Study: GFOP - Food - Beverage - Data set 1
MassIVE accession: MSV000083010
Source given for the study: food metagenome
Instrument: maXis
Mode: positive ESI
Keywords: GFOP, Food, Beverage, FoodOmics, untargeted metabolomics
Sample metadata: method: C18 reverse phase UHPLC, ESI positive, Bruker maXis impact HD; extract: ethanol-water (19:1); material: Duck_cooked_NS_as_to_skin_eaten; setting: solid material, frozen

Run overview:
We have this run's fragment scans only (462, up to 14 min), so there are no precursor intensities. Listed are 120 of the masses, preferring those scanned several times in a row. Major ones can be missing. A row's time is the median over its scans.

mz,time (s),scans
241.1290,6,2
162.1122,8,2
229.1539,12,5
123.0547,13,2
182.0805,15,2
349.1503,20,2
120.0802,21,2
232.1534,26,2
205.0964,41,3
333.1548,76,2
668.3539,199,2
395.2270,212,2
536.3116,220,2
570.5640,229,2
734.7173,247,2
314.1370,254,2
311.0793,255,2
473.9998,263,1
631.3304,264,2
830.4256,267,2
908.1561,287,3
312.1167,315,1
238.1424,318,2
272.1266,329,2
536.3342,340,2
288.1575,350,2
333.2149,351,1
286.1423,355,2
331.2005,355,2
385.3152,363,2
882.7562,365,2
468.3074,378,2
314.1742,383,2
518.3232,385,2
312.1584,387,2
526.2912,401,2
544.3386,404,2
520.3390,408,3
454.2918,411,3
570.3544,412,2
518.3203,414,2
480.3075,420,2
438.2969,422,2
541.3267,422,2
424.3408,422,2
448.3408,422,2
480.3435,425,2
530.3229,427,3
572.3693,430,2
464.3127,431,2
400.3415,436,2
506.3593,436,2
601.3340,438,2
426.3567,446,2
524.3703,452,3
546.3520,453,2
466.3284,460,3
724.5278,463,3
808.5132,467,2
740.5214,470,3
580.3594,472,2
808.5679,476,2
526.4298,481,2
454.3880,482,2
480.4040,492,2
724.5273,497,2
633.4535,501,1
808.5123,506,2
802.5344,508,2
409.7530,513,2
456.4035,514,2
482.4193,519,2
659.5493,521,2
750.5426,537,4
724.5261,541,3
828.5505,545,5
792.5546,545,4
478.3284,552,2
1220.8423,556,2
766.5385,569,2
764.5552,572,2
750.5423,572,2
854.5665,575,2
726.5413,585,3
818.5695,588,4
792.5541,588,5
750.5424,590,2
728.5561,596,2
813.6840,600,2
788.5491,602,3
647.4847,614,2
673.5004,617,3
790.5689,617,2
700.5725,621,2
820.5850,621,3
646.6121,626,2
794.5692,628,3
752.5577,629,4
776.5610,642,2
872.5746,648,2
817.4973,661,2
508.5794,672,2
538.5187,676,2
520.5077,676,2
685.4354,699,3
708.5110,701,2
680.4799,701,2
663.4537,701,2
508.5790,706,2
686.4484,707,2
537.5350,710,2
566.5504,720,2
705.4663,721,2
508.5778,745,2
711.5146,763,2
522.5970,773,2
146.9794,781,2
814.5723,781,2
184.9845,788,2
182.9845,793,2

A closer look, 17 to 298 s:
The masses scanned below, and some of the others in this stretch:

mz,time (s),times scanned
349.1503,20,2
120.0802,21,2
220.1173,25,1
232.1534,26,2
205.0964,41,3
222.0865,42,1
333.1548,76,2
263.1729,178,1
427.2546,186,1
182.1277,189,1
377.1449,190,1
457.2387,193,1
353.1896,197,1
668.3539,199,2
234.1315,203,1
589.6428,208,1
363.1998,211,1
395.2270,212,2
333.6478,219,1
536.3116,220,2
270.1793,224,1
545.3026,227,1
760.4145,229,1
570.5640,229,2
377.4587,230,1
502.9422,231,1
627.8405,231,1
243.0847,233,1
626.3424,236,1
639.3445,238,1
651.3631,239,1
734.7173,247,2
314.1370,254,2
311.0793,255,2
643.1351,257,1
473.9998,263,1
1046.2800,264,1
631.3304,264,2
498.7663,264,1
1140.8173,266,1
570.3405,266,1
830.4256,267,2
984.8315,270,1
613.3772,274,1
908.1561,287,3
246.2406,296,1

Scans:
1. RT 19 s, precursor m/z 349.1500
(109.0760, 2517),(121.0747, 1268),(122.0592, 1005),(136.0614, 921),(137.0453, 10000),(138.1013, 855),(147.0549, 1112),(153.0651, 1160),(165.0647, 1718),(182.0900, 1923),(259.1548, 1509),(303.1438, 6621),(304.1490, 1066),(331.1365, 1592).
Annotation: Ion C16H21N4O5+, likely [M+H]+ of C16H20N4O5; structure open. Confidence 0.82.
Fragment ions:
- 303.1438: C15H19N4O3+
- 259.1548: C14H19N4O+
- 165.0647: C8H9N2O2+
- 153.0651: C7H9N2O2+
- 147.0549: C8H7N2O+
- 138.1013: C7H12N3+
- 137.0453: C5H5N4O+
- 122.0592: C7H8NO+
- 121.0747: C7H9N2+
- 109.0760: C6H9N2+

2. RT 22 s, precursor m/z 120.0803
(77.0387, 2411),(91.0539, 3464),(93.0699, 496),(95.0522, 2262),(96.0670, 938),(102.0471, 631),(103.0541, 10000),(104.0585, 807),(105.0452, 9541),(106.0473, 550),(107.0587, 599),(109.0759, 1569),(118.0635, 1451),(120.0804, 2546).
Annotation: Composition C8H10N+; not identified further. This scan alone may not settle the call. Confidence 0.98.
Fragment ions:
- 120.0804: C8H10N+ precursor
- 103.0541: C8H7+
- 93.0699: C7H9+
- 91.0539: C7H7+
- 77.0387: C6H5+

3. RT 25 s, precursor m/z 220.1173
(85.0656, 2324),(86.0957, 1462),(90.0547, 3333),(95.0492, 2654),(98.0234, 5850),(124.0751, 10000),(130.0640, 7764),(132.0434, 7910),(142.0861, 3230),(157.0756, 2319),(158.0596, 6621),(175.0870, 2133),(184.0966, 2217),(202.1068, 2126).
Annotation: [M+H]+ of C9H17NO5, probably pantothenic acid, CC(C)(CO)C(O)C(=O)NCCC(=O)O. Confidence 0.81. Likely class: Organooxygen compounds.
Fragment ions:
- 202.1068: C9H16NO4+
- 184.0966: C9H14NO3+
- 142.0861: C7H12NO2+
- 132.0434: C8H6NO+
- 130.0640: C9H8N+
- 124.0751: C7H10NO+
- 98.0234: C4H4NO2+
- 95.0492: C6H7O+
- 90.0547: C3H8NO2+
- 86.0957: C5H12N+
Chance of each structure for C9H17NO5 [M+H]+:
- 0.81 pantothenic acid, CC(C)(CO)C(O)C(=O)NCCC(=O)O
- 0.03 3-[(3,5-dihydroxy-3-methylpentanoyl)amino]propanoic acid, CC(O)(CCO)CC(=O)NCCC(=O)O
- 0.16 none of these

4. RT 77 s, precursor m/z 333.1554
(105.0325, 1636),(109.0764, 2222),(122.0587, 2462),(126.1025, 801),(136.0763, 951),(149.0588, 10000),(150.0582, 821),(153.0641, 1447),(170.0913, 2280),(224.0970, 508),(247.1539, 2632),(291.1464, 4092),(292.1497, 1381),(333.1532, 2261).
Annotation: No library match. Formula: undetermined. Precursor loses C3H2O3 to 247.1539. Small ions: 170.0913 C7H12N3O2+.

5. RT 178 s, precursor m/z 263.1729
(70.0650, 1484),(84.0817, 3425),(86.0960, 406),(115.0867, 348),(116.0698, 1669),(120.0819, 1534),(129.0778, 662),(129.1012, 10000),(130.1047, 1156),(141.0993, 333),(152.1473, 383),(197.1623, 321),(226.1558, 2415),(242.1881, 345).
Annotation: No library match. Formula: undetermined. Small ions: 116.0698 C5H10NO2+, 70.0650 C4H8N+.

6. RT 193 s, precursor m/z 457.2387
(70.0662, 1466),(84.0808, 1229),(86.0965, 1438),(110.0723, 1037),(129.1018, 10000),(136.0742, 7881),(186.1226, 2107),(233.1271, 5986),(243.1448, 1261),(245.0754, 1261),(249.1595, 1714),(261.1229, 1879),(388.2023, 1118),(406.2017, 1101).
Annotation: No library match. Formula: undetermined. Small ions: 129.1018 C6H13N2O+, 86.0965 C5H12N+, 84.0808 C5H10N+.

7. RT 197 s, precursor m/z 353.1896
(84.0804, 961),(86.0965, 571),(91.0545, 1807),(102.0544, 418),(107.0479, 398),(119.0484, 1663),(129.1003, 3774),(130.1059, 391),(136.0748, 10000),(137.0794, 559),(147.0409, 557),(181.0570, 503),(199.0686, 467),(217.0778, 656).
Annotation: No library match. Formula: undetermined. Small ions: 91.0545 C7H7+, 86.0965 C5H12N+, 84.0804 C5H10N+.

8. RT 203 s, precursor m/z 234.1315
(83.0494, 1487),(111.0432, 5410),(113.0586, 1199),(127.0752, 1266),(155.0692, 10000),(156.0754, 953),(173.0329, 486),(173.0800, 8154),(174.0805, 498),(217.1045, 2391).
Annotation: [M+NH4]+ of C10H16O5, probably Lactone G (AA-DEG), O=C1CCCCC(=O)OCCOCCO1. Confidence 0.80.
Fragment ions:
- 173.0800: C8H13O4+
- 155.0692: C8H11O3+
- 127.0752: C7H11O2+
- 113.0586: C6H9O2+
- 111.0432: C6H7O2+
- 83.0494: C5H7O+
Chance of each structure for C10H16O5 [M+NH4]+:
- 0.80 Lactone G (AA-DEG), O=C1CCCCC(=O)OCCOCCO1
- 0.20 none of these

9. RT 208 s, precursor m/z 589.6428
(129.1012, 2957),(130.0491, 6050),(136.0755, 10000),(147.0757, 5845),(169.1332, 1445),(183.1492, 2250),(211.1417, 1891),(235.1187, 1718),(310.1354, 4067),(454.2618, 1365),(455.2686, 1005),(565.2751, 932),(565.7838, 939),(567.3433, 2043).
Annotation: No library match. Formula: undetermined. Small ions: 169.1332 C9H17N2O+, 147.0757 C5H11N2O3+, 136.0755 C8H10NO+, 130.0491 C5H8NO3+.

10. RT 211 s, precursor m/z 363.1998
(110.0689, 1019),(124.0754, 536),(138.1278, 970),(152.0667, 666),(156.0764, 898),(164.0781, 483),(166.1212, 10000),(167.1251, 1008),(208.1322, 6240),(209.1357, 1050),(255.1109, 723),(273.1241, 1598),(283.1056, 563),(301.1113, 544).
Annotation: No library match. Formula: undetermined. Small ions: 138.1278 C9H16N+, 124.0754 C7H10NO+.

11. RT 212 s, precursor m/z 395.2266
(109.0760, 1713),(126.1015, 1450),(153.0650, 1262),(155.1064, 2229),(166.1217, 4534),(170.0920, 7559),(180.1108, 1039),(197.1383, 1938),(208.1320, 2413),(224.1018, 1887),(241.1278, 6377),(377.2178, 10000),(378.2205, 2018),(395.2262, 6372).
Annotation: Best ion formula, uncertain: C17H32N4NaO5+. This ion alone may not settle the call. Confidence 0.59.
Fragment ions:
- 395.2262: C17H32N4NaO5+ precursor
- 241.1278: C10H17N4O3+
- 224.1018: C10H14N3O3+
- 208.1320: C12H18NO2+
- 197.1383: C9H17N4O+
- 170.0920: C7H12N3O2+
- 166.1217: C10H16NO+
- 155.1064: C9H15O2+
- 153.0650: C7H9N2O2+
- 126.1015: C6H12N3+
- 109.0760: C6H9N2+

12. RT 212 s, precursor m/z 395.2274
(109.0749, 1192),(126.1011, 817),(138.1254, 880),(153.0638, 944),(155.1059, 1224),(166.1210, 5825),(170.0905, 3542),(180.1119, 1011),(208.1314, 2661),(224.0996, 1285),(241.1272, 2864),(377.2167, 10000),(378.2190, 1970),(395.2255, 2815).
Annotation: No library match. Formula: undetermined. Precursor loses H2O to 377.2167. Small ions: 155.1059 C9H15O2+, 109.0749 C6H9N2+.

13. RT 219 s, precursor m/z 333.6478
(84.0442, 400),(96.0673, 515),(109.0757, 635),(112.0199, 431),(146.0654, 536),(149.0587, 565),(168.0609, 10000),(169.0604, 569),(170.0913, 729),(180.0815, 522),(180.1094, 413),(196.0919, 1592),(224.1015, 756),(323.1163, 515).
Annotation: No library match. Formula: undetermined. Small ions: 109.0757 C6H9N2+.

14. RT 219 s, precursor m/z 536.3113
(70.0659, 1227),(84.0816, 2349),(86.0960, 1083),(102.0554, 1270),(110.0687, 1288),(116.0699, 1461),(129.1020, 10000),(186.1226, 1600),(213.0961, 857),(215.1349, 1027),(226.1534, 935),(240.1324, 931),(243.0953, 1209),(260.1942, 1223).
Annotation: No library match. Formula: undetermined. Small ions: 129.1020 C6H13N2O+, 116.0699 C5H10NO2+, 86.0960 C5H12N+.

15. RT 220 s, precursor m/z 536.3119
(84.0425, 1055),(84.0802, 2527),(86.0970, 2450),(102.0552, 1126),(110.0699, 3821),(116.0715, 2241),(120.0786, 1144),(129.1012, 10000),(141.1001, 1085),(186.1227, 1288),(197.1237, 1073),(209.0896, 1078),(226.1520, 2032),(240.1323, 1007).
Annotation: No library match. Formula: undetermined. Small ions: 102.0552 C4H8NO2+, 84.0802 C5H10N+.

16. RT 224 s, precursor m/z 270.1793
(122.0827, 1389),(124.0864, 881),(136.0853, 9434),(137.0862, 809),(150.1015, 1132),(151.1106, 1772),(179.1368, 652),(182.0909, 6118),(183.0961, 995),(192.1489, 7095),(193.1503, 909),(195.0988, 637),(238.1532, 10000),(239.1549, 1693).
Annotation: Best ion formula, uncertain: C13H24N3O3+. This scan alone may not settle the call. Confidence 0.81.
Fragment ions:
- 238.1532: C12H20N3O2+
- 192.1489: C11H18N3+
- 182.0909: C8H12N3O2+
- 151.1106: C10H15O+
- 150.1015: C8H12N3+
- 136.0853: C7H10N3+
- 124.0864: C6H10N3+
- 122.0827: C7H10N2+•

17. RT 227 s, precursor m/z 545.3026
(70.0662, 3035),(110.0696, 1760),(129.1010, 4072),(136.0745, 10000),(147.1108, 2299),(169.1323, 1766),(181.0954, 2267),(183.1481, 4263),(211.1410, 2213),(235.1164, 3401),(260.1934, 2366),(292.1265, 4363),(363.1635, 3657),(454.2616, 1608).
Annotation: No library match. Formula: undetermined.

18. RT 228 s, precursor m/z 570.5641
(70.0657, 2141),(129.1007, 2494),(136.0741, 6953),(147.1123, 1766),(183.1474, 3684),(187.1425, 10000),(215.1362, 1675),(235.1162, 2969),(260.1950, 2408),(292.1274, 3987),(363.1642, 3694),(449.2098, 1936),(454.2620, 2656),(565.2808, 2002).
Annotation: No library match. Formula: undetermined. Small ions: 147.1123 C6H15N2O2+.

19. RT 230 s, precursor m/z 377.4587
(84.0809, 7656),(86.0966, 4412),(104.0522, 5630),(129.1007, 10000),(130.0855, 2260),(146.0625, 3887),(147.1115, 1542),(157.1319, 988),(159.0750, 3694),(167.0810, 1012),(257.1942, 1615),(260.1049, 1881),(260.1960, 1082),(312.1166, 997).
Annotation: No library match. Formula: undetermined. Small ions: 159.0750 C6H11N2O3+, 147.1115 C6H15N2O2+, 130.0855 C6H12NO2+, 86.0966 C5H12N+, 84.0809 C5H10N+.

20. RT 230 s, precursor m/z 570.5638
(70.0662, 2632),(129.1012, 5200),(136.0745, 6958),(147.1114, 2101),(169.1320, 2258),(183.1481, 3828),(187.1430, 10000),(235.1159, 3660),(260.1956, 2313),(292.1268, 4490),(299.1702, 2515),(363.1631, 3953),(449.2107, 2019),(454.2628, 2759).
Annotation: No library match. Formula: undetermined. Small ions: 147.1114 C6H15N2O2+.

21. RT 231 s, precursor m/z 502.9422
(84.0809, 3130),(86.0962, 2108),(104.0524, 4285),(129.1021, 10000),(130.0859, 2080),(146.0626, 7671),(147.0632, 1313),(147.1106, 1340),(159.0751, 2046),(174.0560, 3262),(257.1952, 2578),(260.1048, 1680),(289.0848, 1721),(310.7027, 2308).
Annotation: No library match. Formula: undetermined. Small ions: 159.0751 C6H11N2O3+, 130.0859 C6H12NO2+, 129.1021 C6H13N2O+, 86.0962 C5H12N+, 84.0809 C5H10N+.

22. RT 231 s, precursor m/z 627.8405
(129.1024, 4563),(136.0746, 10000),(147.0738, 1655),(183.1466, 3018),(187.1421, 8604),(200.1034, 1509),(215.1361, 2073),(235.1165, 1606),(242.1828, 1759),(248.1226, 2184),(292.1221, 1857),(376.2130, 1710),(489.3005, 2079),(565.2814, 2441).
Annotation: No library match. Formula: undetermined. Small ions: 129.1024 C6H13N2O+.

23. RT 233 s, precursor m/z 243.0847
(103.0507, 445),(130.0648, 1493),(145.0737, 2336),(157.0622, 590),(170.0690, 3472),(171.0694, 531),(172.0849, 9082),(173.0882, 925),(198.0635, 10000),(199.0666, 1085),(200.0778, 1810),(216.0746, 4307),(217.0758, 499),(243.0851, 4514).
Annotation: Best ion formula, uncertain: C11H15O6+. This scan alone may not settle the call. Some main peaks are unassigned, so the spectrum may be mixed.

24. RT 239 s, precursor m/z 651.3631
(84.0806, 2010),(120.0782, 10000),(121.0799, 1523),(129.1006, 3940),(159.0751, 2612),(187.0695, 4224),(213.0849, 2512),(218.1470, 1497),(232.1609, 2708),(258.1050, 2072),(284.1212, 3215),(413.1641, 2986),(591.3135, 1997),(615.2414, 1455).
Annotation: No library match. Formula: undetermined. Small ions: 159.0751 C6H11N2O3+, 84.0806 C5H10N+.

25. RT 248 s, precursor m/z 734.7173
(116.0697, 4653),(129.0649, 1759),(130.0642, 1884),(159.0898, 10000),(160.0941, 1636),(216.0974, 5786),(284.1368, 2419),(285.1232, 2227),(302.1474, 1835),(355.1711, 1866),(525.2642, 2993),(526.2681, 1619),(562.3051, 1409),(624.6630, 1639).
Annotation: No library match. Formula: undetermined. Small ions: 130.0642 C9H8N+, 129.0649 C5H9N2O2+, 116.0697 C5H10NO2+.

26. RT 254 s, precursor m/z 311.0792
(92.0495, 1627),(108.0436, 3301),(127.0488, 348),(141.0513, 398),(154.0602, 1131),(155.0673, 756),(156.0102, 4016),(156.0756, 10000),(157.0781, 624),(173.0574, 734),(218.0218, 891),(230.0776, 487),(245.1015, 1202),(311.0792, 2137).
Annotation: [M+H]+ of C12H14N4O4S, probably Sulfadimethoxine, COc1cc(NS(=O)(=O)c2ccc(N)cc2)nc(OC)n1. Confidence 0.79. Likely class: Benzene and substituted derivatives.
Fragment ions:
- 311.0792: C12H15N4O4S+ precursor
- 245.1015: C12H13N4O2+
- 218.0218: C6H8N3O4S+ (*S(=O)(=O)Nc1cc(OC)nc(OC)n1)
- 156.0756: C6H10N3O2+ (*Nc1cc(OC)nc(OC)n1)
- 156.0102: C6H6NO2S+ (*S(=O)(=O)c1ccc(N)cc1)
- 154.0602: C6H8N3O2+ (*Nc1cc(OC)nc(OC)n1)
- 108.0436: C6H6NO+
- 92.0495: C6H6N+ (*c1ccc(N)cc1)
Chance of each structure for C12H14N4O4S [M+H]+:
- 0.79 Sulfadimethoxine, COc1cc(NS(=O)(=O)c2ccc(N)cc2)nc(OC)n1
- 0.09 sulphamoprine, COc1cc(OC)nc(NS(=O)(=O)c2ccc(N)cc2)n1
- 0.05 Sulfadoxine, COc1ncnc(NS(=O)(=O)c2ccc(N)cc2)c1OC
- 0.07 none of these

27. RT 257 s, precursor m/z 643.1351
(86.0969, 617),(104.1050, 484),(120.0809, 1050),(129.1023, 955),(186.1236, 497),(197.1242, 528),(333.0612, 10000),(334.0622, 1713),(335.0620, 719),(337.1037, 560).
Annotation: Appears at about the same time as scan 26, and together they fit one molecule, C12H14N4O4S, as [M+H]+ there and [2M+Na]+ here. That would make the ion C24H28N8NaO8S2+.
Fragment ions:
- 129.1023: C6H13N2O+
- 120.0809: C8H10N+
- 86.0969: C5H12N+

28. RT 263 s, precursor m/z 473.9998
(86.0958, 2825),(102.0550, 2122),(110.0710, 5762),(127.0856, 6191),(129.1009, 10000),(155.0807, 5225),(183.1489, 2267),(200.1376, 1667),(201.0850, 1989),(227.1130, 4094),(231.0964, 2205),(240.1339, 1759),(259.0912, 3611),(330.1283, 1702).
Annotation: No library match. Formula: undetermined. Small ions: 155.0807 C7H11N2O2+, 102.0550 C4H8NO2+, 86.0958 C5H12N+.

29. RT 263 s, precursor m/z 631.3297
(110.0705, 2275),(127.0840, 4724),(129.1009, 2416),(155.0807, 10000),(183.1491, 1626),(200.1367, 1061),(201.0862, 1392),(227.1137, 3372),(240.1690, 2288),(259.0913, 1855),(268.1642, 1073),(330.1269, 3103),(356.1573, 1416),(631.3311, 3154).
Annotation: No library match. Formula: undetermined. Small ions: 155.0807 C7H11N2O2+, 110.0705 C5H8N3+.

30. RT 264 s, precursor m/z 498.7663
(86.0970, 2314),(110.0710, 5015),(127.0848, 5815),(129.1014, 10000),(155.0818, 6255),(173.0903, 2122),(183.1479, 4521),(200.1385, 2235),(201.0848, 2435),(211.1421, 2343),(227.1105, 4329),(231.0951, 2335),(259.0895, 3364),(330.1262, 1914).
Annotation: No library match. Formula: undetermined. Small ions: 173.0903 C7H13N2O3+.

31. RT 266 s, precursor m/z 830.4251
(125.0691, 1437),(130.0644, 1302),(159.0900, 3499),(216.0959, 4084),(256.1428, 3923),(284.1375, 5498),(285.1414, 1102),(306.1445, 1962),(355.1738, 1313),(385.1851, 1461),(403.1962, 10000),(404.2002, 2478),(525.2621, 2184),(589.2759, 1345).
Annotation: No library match. Formula: undetermined. Small ions: 130.0644 C9H8N+.

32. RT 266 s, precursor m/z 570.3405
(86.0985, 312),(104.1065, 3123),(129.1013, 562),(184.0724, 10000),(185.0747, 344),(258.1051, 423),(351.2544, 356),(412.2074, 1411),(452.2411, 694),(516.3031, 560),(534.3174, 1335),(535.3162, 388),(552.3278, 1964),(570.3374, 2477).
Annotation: Tentatively the lipid LPC 18:1;O3 (C26H52NO10P, [M+H]+). Confidence 0.92.
Fragment ions:
- 570.3374: C26H53NO10P+ precursor
- 552.3278: C26H51NO9P+
- 534.3174: C26H49NO8P+
- 412.2074: C17H35NO8P+
- 104.1065: C5H14NO+

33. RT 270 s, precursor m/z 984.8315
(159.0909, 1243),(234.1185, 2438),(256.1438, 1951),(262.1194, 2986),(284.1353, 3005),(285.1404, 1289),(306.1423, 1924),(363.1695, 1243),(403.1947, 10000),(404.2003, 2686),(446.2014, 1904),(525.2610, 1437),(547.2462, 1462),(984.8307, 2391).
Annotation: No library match. Formula: undetermined. Small ions: 159.0909 C10H11N2+.

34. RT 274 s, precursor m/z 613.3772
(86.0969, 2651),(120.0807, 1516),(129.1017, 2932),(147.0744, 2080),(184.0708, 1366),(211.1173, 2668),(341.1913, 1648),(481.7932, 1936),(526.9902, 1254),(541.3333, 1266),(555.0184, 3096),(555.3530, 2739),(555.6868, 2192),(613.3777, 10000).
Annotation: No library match. Formula: undetermined. Small ions: 129.1017 C6H13N2O+, 120.0807 C8H10N+.

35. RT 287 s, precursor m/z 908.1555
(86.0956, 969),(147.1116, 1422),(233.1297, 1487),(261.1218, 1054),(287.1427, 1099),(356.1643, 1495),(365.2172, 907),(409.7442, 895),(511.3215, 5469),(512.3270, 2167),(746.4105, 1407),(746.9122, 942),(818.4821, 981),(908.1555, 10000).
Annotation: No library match. Formula: undetermined. Small ions: 147.1116 C6H15N2O2+, 86.0956 C5H12N+.

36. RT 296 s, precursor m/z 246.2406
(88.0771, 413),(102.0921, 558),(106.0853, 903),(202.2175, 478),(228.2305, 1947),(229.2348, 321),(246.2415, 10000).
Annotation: Best ion formula, uncertain: C14H32NO2+. This scan alone may not settle the call. Confidence 0.70.
Fragment ions:
- 246.2415: C14H32NO2+ precursor
- 228.2305: C14H30NO+

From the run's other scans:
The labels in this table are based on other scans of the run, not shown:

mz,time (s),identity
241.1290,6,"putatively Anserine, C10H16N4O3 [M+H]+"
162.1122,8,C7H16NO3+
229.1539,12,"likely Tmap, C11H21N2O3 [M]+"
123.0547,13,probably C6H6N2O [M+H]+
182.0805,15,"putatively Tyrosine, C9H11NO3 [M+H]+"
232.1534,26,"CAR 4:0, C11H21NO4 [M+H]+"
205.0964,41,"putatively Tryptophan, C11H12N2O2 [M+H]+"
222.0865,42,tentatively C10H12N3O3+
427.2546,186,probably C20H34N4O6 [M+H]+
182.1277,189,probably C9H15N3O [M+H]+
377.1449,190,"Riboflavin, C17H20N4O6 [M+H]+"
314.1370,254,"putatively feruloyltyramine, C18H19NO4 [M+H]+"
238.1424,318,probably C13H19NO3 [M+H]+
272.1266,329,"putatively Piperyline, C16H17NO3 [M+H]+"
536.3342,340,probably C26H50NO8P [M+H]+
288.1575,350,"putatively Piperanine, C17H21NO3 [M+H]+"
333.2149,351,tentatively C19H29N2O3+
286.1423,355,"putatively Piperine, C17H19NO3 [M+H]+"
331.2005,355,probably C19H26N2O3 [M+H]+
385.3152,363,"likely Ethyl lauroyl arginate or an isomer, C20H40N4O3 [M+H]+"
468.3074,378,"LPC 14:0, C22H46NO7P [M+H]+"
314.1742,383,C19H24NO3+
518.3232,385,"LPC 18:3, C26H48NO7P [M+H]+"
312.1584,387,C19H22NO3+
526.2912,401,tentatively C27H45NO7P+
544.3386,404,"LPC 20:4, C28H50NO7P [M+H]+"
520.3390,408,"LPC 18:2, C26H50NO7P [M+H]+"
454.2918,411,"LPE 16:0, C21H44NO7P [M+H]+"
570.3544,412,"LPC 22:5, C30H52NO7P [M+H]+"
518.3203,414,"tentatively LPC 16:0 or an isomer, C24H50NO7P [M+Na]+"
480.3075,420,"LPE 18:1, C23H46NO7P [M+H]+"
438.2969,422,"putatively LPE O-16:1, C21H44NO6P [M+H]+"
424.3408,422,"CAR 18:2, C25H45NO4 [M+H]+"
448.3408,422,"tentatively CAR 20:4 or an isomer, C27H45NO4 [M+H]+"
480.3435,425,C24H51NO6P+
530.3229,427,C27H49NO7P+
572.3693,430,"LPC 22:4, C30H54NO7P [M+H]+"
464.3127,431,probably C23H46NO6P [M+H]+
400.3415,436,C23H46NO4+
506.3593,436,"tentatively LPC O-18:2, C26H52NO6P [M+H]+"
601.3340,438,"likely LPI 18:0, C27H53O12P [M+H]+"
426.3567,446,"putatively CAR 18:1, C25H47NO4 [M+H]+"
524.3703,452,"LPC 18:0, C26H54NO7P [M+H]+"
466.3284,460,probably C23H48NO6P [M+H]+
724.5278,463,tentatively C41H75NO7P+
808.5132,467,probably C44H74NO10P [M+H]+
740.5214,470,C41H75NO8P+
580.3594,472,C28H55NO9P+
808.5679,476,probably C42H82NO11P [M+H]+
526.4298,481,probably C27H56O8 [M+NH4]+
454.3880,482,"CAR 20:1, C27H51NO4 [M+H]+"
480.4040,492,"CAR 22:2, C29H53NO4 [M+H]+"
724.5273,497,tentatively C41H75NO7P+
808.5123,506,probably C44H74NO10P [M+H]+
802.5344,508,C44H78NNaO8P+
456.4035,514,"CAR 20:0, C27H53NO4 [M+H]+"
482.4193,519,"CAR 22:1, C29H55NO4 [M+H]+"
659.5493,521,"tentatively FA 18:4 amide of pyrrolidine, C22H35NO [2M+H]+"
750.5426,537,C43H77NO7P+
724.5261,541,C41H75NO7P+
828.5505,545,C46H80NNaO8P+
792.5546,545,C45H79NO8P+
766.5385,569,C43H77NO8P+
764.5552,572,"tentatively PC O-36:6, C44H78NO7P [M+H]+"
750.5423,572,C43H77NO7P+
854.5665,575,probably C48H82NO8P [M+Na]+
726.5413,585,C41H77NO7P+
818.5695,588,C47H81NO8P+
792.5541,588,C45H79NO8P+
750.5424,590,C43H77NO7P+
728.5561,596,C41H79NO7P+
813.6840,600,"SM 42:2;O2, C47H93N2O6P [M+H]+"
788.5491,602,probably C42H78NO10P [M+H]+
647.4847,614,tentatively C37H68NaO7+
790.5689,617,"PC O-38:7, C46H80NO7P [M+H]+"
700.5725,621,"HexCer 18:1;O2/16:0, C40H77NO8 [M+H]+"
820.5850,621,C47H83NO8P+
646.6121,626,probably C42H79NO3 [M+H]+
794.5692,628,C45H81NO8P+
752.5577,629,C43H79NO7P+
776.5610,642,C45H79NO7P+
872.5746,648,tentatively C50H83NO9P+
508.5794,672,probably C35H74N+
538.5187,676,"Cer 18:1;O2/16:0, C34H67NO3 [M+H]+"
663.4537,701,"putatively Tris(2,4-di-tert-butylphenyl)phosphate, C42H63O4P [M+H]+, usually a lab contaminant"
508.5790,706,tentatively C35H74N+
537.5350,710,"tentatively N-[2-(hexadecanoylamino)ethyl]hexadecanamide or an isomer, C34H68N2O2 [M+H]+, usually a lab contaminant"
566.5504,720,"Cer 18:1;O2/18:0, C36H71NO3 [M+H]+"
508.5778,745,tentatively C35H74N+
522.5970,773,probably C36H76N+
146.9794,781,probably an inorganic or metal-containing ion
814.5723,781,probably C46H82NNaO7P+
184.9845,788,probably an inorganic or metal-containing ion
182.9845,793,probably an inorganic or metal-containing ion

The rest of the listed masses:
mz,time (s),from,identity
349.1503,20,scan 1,probably C16H20N4O5 [M+H]+
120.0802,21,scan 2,probably C8H10N+
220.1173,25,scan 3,"likely pantothenic acid, C9H17NO5 [M+H]+"
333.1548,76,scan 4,unknown
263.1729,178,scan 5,unknown
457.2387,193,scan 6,unknown
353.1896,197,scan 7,unknown
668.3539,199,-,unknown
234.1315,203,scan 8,"likely Lactone G (AA-DEG), C10H16O5 [M+NH4]+, usually a lab contaminant"
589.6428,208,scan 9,unknown
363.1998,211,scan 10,unknown
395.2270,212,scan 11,tentatively C17H32N4NaO5+
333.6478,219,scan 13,unknown
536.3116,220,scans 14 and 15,unknown
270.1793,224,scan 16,tentatively C13H24N3O3+
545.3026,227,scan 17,unknown
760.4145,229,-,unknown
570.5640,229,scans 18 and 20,unknown
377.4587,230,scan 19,unknown
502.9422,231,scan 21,unknown
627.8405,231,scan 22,unknown
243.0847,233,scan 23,tentatively C11H15O6+ (the spectrum may be mixed)
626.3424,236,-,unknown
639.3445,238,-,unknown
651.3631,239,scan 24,unknown
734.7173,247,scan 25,unknown
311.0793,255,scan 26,"likely Sulfadimethoxine, C12H14N4O4S [M+H]+, often an added standard"
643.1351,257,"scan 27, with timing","probably [2M+Na]+ of the molecule that gives 311.0793 (likely Sulfadimethoxine), often an added standard"
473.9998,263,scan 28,unknown
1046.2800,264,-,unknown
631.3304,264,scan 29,unknown
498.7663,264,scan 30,unknown
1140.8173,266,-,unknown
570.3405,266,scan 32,"tentatively LPC 18:1;O3, C26H52NO10P [M+H]+"
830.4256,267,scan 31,unknown
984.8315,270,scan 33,unknown
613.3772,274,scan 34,unknown
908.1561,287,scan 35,unknown
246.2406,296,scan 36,tentatively C14H32NO2+
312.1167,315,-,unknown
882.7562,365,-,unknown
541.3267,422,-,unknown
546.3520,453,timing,probably [M+Na]+ of the molecule that gives 524.3703 (LPC 18:0)
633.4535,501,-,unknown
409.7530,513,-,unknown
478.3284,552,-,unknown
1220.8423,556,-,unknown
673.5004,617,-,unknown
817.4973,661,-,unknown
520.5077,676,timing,probably [M+H-H2O]+ of the molecule that gives 538.5187 (Cer 18:1;O2/16:0)
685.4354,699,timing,"probably [M+Na]+ of the molecule that gives 663.4537 (putatively Tris(2,4-di-tert-butylphenyl)phosphate), usually a lab contaminant"
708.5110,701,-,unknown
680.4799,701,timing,"probably [M+NH4]+ of the molecule that gives 663.4537 (putatively Tris(2,4-di-tert-butylphenyl)phosphate), usually a lab contaminant"
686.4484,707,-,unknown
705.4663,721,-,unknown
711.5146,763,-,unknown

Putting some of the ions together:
- At 255 s, 2 masses probably come from one molecule, likely Sulfadimethoxine (C12H14N4O4S), often an added standard: 311.0793 [M+H]+ and 643.1351 [2M+Na]+.
- At 452 s, 2 masses probably come from one molecule, LPC 18:0 (C26H54NO7P): 524.3703 [M+H]+ and 546.3520 [M+Na]+.
- At 676 s, 2 masses probably come from one molecule, Cer 18:1;O2/16:0 (C34H67NO3): 538.5187 [M+H]+ and 520.5077 [M+H-H2O]+.
- At 701 s, 3 masses probably come from one molecule, putatively Tris(2,4-di-tert-butylphenyl)phosphate (C42H63O4P), usually a lab contaminant: 663.4537 [M+H]+, 685.4354 [M+Na]+ and 680.4799 [M+NH4]+.